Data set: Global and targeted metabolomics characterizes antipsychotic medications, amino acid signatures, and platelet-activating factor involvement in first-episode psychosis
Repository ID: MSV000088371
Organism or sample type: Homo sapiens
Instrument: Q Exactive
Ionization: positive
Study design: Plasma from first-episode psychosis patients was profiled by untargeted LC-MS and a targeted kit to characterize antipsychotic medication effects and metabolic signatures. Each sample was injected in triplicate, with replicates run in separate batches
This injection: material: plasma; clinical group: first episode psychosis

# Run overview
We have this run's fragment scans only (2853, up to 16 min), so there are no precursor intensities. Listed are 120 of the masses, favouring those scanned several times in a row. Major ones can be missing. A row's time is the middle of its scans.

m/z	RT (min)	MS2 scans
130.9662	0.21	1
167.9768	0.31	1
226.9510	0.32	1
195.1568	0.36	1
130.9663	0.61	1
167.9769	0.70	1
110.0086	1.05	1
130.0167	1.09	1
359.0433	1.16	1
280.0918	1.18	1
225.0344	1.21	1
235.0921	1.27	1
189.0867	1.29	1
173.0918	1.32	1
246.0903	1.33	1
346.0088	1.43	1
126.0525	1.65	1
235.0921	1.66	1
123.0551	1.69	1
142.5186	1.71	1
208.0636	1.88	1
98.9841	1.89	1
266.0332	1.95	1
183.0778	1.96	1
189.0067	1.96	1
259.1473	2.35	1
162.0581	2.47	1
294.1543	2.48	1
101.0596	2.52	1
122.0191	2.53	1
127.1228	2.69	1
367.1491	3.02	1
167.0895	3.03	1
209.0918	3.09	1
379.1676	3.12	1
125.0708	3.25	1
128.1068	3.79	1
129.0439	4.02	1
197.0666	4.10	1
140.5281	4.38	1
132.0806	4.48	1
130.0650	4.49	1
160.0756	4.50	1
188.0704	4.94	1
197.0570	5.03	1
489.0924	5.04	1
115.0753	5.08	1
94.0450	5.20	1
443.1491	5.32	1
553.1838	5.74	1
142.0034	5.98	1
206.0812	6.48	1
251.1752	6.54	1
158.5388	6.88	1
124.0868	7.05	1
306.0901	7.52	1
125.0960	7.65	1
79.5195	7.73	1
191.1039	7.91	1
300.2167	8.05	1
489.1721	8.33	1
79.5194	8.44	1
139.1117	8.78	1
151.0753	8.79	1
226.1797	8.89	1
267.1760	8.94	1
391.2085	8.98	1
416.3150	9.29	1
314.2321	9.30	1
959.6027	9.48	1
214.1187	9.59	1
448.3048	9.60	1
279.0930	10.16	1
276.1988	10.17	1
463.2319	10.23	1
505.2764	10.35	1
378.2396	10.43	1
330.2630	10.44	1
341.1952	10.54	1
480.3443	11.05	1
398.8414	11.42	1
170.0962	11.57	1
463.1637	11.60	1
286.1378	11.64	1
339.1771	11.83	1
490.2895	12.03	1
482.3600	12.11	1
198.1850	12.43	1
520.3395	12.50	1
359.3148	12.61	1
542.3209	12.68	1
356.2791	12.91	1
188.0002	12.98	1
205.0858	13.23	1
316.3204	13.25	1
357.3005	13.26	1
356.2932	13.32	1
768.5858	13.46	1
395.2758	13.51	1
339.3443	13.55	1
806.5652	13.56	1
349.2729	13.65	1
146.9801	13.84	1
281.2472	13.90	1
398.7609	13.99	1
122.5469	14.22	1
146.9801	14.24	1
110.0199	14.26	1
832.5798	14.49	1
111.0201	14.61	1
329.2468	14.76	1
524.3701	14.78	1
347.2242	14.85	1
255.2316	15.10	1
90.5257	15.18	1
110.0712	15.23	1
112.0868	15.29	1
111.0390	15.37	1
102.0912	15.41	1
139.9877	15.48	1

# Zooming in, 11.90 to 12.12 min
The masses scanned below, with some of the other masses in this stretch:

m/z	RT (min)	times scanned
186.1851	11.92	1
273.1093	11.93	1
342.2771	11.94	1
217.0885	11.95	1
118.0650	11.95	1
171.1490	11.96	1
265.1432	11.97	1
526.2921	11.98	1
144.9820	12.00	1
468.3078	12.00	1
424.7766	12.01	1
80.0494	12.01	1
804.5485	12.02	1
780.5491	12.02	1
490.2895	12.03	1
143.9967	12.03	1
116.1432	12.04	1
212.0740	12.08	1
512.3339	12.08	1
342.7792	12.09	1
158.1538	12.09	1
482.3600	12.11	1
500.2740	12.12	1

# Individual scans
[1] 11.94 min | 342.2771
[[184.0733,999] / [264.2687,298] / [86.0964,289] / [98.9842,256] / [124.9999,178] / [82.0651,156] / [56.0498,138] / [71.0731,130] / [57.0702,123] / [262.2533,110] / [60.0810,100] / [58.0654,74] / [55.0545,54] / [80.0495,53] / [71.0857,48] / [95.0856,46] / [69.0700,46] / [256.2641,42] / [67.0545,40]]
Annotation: Small ions: 86.0964 C5H12N+, 82.0651 C5H8N+, 80.0495 C5H6N+, 60.0810 C3H10N+, 58.0654 C3H8N+, 57.0702 C4H9+, 56.0498 C3H6N+, 55.0545 C4H7+.

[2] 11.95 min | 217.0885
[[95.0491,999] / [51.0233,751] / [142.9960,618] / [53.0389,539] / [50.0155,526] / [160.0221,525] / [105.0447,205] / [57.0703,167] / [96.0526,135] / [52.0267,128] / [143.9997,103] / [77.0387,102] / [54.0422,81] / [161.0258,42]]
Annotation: Small ions: 95.0491 C6H7O+, 57.0703 C4H9+, 53.0389 C4H5+, 51.0233 C4H3+.

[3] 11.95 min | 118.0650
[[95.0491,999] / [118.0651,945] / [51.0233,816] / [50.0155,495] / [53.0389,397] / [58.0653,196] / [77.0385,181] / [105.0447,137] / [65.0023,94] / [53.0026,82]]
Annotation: Composition C8H8N+; not identified further. (p = 0.99).
Assigned peaks: 118.0651: precursor; 77.0385: C6H5+ (C2H3N lost); 53.0389: C4H5+ (C4H3N lost); 51.0233: C4H3+ (C4H5N lost); 50.0155: C4H2+•

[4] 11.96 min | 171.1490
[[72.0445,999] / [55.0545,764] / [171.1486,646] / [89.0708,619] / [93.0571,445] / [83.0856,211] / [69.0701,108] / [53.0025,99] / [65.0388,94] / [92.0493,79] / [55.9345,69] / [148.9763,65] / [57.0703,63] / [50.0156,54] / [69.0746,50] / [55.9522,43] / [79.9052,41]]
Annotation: C9H19N2O+; most likely C9H18N2O as [M+H]+. No structure assigned. (p = 0.86).
Chance of each structure for C9H18N2O [M+H]+: 3-Cyclohexyl-1,1-dimethylurea, CN(C)C(=O)NC1CCCCC1 (17%); none of these (83%)
Assigned peaks: 171.1486: precursor; 93.0571: C6H7N+•; 92.0493: C6H6N+; 89.0708: C3H9N2O+ (C6H10 lost); 83.0856: C6H11+ (C3H8N2O lost); 72.0445: C3H6NO+ (C6H13N lost); 69.0701: C5H9+; 65.0388: C5H5+; 57.0703: C4H9+; 55.0545: C4H7+; 53.0025: C3HO+

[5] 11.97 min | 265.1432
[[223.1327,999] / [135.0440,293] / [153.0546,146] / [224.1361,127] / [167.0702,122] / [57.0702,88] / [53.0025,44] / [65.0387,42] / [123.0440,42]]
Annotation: C15H21O4+; most likely C15H20O4 as [M+H]+. No structure assigned. (p = 0.71).
Assigned peaks: 223.1327: C13H19O3+ (C2H2O lost); 167.0702: C9H11O3+ (C6H10O lost); 153.0546: C8H9O3+; 135.0440: C8H7O2+; 123.0440: C7H7O2+; 65.0387: C5H5+; 57.0702: C4H9+; 53.0025: C3HO+

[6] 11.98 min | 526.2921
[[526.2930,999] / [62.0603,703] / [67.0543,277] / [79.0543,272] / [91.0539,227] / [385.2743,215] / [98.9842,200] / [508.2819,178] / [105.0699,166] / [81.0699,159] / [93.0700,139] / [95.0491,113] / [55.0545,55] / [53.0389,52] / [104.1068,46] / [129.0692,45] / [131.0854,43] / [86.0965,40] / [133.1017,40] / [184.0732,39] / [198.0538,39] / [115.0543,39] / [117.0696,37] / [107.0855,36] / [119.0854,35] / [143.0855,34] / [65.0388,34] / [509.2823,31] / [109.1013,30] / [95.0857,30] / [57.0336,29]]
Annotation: Ion formula probably C27H45NO7P+. (p = 0.75).
Assigned peaks: 526.2930: precursor; 508.2819: C27H43NO6P+ (H2O lost); 385.2743: C25H37O3+; 184.0732: C5H15NO4P+; 143.0855: C11H11+; 133.1017: C10H13+; 131.0854: C10H11+; 129.0692: C10H9+; 119.0854: C9H11+; 117.0696: C9H9+; 115.0543: C9H7+; 109.1013: C8H13+; 107.0855: C8H11+; 105.0699: C8H9+; 104.1068: C5H14NO+; 98.9842: H4O4P+; 95.0857: C7H11+; 95.0491: C6H7O+; 93.0700: C7H9+; 91.0539: C7H7+; 86.0965: C5H12N+; 81.0699: C6H9+; 79.0543: C6H7+; 67.0543: C5H7+; 65.0388: C5H5+; 62.0603: C2H8NO+; 57.0336: C3H5O+; 55.0545: C4H7+; 53.0389: C4H5+

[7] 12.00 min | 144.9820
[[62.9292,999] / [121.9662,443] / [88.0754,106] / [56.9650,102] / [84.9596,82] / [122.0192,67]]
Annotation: Likely inorganic or metal-containing ion. (p = 0.80)

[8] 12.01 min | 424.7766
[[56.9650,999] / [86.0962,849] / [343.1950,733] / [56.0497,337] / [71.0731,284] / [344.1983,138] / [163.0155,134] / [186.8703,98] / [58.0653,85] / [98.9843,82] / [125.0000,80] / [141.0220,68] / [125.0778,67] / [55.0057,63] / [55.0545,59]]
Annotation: Small ions: 86.0962 C5H12N+, 58.0653 C3H8N+, 56.0497 C3H6N+, 55.0545 C4H7+. Possible markers: 86.0962 (leucine or isoleucine immonium).

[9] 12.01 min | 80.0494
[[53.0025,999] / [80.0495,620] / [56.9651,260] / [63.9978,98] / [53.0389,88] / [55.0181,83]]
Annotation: Composition C5H6N+; not identified further. Possibly formed in the source. Much of the strong signal is not assigned to this ion.

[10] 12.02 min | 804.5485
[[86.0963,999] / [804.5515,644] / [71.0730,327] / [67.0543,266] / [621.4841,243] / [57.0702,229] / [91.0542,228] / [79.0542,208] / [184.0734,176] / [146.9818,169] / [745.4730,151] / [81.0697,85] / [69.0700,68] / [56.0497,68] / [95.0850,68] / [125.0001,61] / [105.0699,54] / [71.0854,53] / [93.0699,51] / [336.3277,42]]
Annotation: Small ions: 105.0699 C8H9+, 95.0850 C7H11+, 93.0699 C7H9+, 91.0542 C7H7+, 86.0963 C5H12N+, 81.0697 C6H9+, 79.0542 C6H7+, 71.0854 C5H11+, 69.0700 C5H9+, 67.0543 C5H7+, 57.0702 C4H9+, 56.0497 C3H6N+. Possible markers: 91.0542 (benzyl or tropylium). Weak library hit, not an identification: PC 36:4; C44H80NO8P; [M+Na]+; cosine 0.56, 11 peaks.

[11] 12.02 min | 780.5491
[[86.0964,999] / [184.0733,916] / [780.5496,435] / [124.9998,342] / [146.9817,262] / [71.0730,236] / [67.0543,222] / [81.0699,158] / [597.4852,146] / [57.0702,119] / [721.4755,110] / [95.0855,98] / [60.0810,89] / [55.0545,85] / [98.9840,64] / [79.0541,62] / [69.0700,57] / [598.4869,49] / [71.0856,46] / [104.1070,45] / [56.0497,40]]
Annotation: A weak lead: PC 36:5, C44H78NO8P, [M+H]+. (p = 0.68).
Assigned peaks: 780.5496: precursor; 184.0733: C5H15NO4P+; 124.9998: C2H6O4P+; 104.1070: C5H14NO+; 98.9840: H4O4P+; 95.0855: C7H11+; 86.0964: C5H12N+; 81.0699: C6H9+; 79.0541: C6H7+; 71.0856: C5H11+; 69.0700: C5H9+; 67.0543: C5H7+; 60.0810: C3H10N+; 57.0702: C4H9+; 56.0497: C3H6N+; 55.0545: C4H7+

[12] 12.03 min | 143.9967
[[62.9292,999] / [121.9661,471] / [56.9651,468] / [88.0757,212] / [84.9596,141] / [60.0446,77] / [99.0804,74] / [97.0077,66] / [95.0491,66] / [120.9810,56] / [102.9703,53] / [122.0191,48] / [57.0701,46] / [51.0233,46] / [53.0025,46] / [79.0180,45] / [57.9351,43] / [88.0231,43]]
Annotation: Likely inorganic or metal-containing ion. (p = 0.80)

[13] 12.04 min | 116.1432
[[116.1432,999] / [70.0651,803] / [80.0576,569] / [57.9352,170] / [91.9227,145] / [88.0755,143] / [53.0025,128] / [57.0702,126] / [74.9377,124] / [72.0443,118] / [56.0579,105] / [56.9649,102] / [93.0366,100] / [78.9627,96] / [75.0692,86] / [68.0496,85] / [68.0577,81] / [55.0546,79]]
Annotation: Precursor loses C3H9N to 57.0702. Small ions: 57.0702 C4H9+.

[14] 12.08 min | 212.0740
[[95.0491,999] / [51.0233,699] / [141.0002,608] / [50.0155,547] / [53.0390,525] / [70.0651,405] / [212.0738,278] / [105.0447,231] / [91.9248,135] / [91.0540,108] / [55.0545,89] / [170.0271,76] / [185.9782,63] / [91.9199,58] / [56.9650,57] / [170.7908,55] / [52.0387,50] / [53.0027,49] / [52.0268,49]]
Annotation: Ion formula probably C10H14NO2S+. (p = 0.54).
Chance of each structure for C10H13NO2S [M+H]+: 1-(benzenesulfonyl)pyrrolidine, O=S(=O)(c1ccccc1)N1CCCC1 (44%); none of these (56%)
Assigned peaks: 212.0738: precursor; 170.0271: C7H8NO2S+ (C3H6 lost); 141.0002: C6H5O2S+ (C4H9N lost); 95.0491: C6H7O+; 91.0540: C7H7+; 70.0651: C4H8N+; 55.0545: C4H7+; 53.0390: C4H5+; 53.0027: C3HO+; 51.0233: C4H3+; 50.0155: C4H2+•

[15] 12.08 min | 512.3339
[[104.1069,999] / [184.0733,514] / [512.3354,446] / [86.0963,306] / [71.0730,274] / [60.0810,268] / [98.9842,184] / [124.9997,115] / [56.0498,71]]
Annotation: A weak lead: LPC 16:0;O, C24H50NO8P, [M+H]+. (p = 0.95).
Assigned peaks: 512.3354: precursor; 184.0733: C5H15NO4P+; 124.9997: C2H6O4P+; 104.1069: C5H14NO+; 98.9842: H4O4P+; 86.0963: C5H12N+; 60.0810: C3H10N+; 56.0498: C3H6N+

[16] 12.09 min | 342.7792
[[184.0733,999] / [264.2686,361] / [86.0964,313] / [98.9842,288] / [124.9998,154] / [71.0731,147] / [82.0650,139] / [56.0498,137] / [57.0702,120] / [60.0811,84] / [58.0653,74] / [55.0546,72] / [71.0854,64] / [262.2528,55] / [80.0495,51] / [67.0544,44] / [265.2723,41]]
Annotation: Small ions: 86.0964 C5H12N+, 82.0650 C5H8N+, 80.0495 C5H6N+, 71.0854 C5H11+, 60.0811 C3H10N+, 58.0653 C3H8N+, 57.0702 C4H9+, 56.0498 C3H6N+, 55.0546 C4H7+.

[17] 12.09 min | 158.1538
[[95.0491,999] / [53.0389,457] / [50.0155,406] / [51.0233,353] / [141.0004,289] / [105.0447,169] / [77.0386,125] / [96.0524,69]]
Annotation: No annotation.

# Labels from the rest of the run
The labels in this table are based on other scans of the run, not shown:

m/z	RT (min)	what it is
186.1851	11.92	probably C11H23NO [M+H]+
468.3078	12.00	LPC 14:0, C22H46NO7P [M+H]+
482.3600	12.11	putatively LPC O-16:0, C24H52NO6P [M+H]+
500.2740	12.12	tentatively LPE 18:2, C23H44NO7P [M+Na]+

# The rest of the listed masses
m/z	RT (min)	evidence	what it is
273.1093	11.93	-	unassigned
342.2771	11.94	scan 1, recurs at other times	unassigned (perhaps background, or a peak's tail)
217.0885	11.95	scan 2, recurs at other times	unassigned (perhaps background, or a peak's tail)
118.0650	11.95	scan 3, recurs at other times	C8H8N+ (perhaps background, or a peak's tail)
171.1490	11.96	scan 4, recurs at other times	probably C9H18N2O [M+H]+ (perhaps background, or a peak's tail)
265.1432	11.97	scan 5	probably C15H20O4 [M+H]+
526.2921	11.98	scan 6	tentatively C27H45NO7P+
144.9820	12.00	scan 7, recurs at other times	probably an inorganic or metal-containing ion (perhaps background, or a peak's tail)
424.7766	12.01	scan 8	unassigned
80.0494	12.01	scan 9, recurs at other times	probably C5H6N+ (the spectrum may be mixed) (perhaps background, or a peak's tail)
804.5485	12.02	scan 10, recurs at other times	unassigned (perhaps background, or a peak's tail)
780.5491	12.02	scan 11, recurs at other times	tentatively PC 36:5, C44H78NO8P [M+H]+ (perhaps background, or a peak's tail)
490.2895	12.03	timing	probably [M+Na]+ of the molecule that gives 468.3078 (LPC 14:0)
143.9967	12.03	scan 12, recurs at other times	probably an inorganic or metal-containing ion (perhaps background, or a peak's tail)
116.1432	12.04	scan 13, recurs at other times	unassigned (perhaps background, or a peak's tail)
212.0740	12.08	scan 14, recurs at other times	tentatively C10H14NO2S+ (perhaps background, or a peak's tail)
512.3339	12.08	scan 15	tentatively LPC 16:0;O, C24H50NO8P [M+H]+
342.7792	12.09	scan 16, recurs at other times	unassigned (perhaps background, or a peak's tail)
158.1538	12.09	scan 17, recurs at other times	unassigned (perhaps background, or a peak's tail)

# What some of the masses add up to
- At 12.00 min, 2 masses probably come from one molecule, LPC 14:0 (C22H46NO7P): 468.3078 [M+H]+ and 490.2895 [M+Na]+.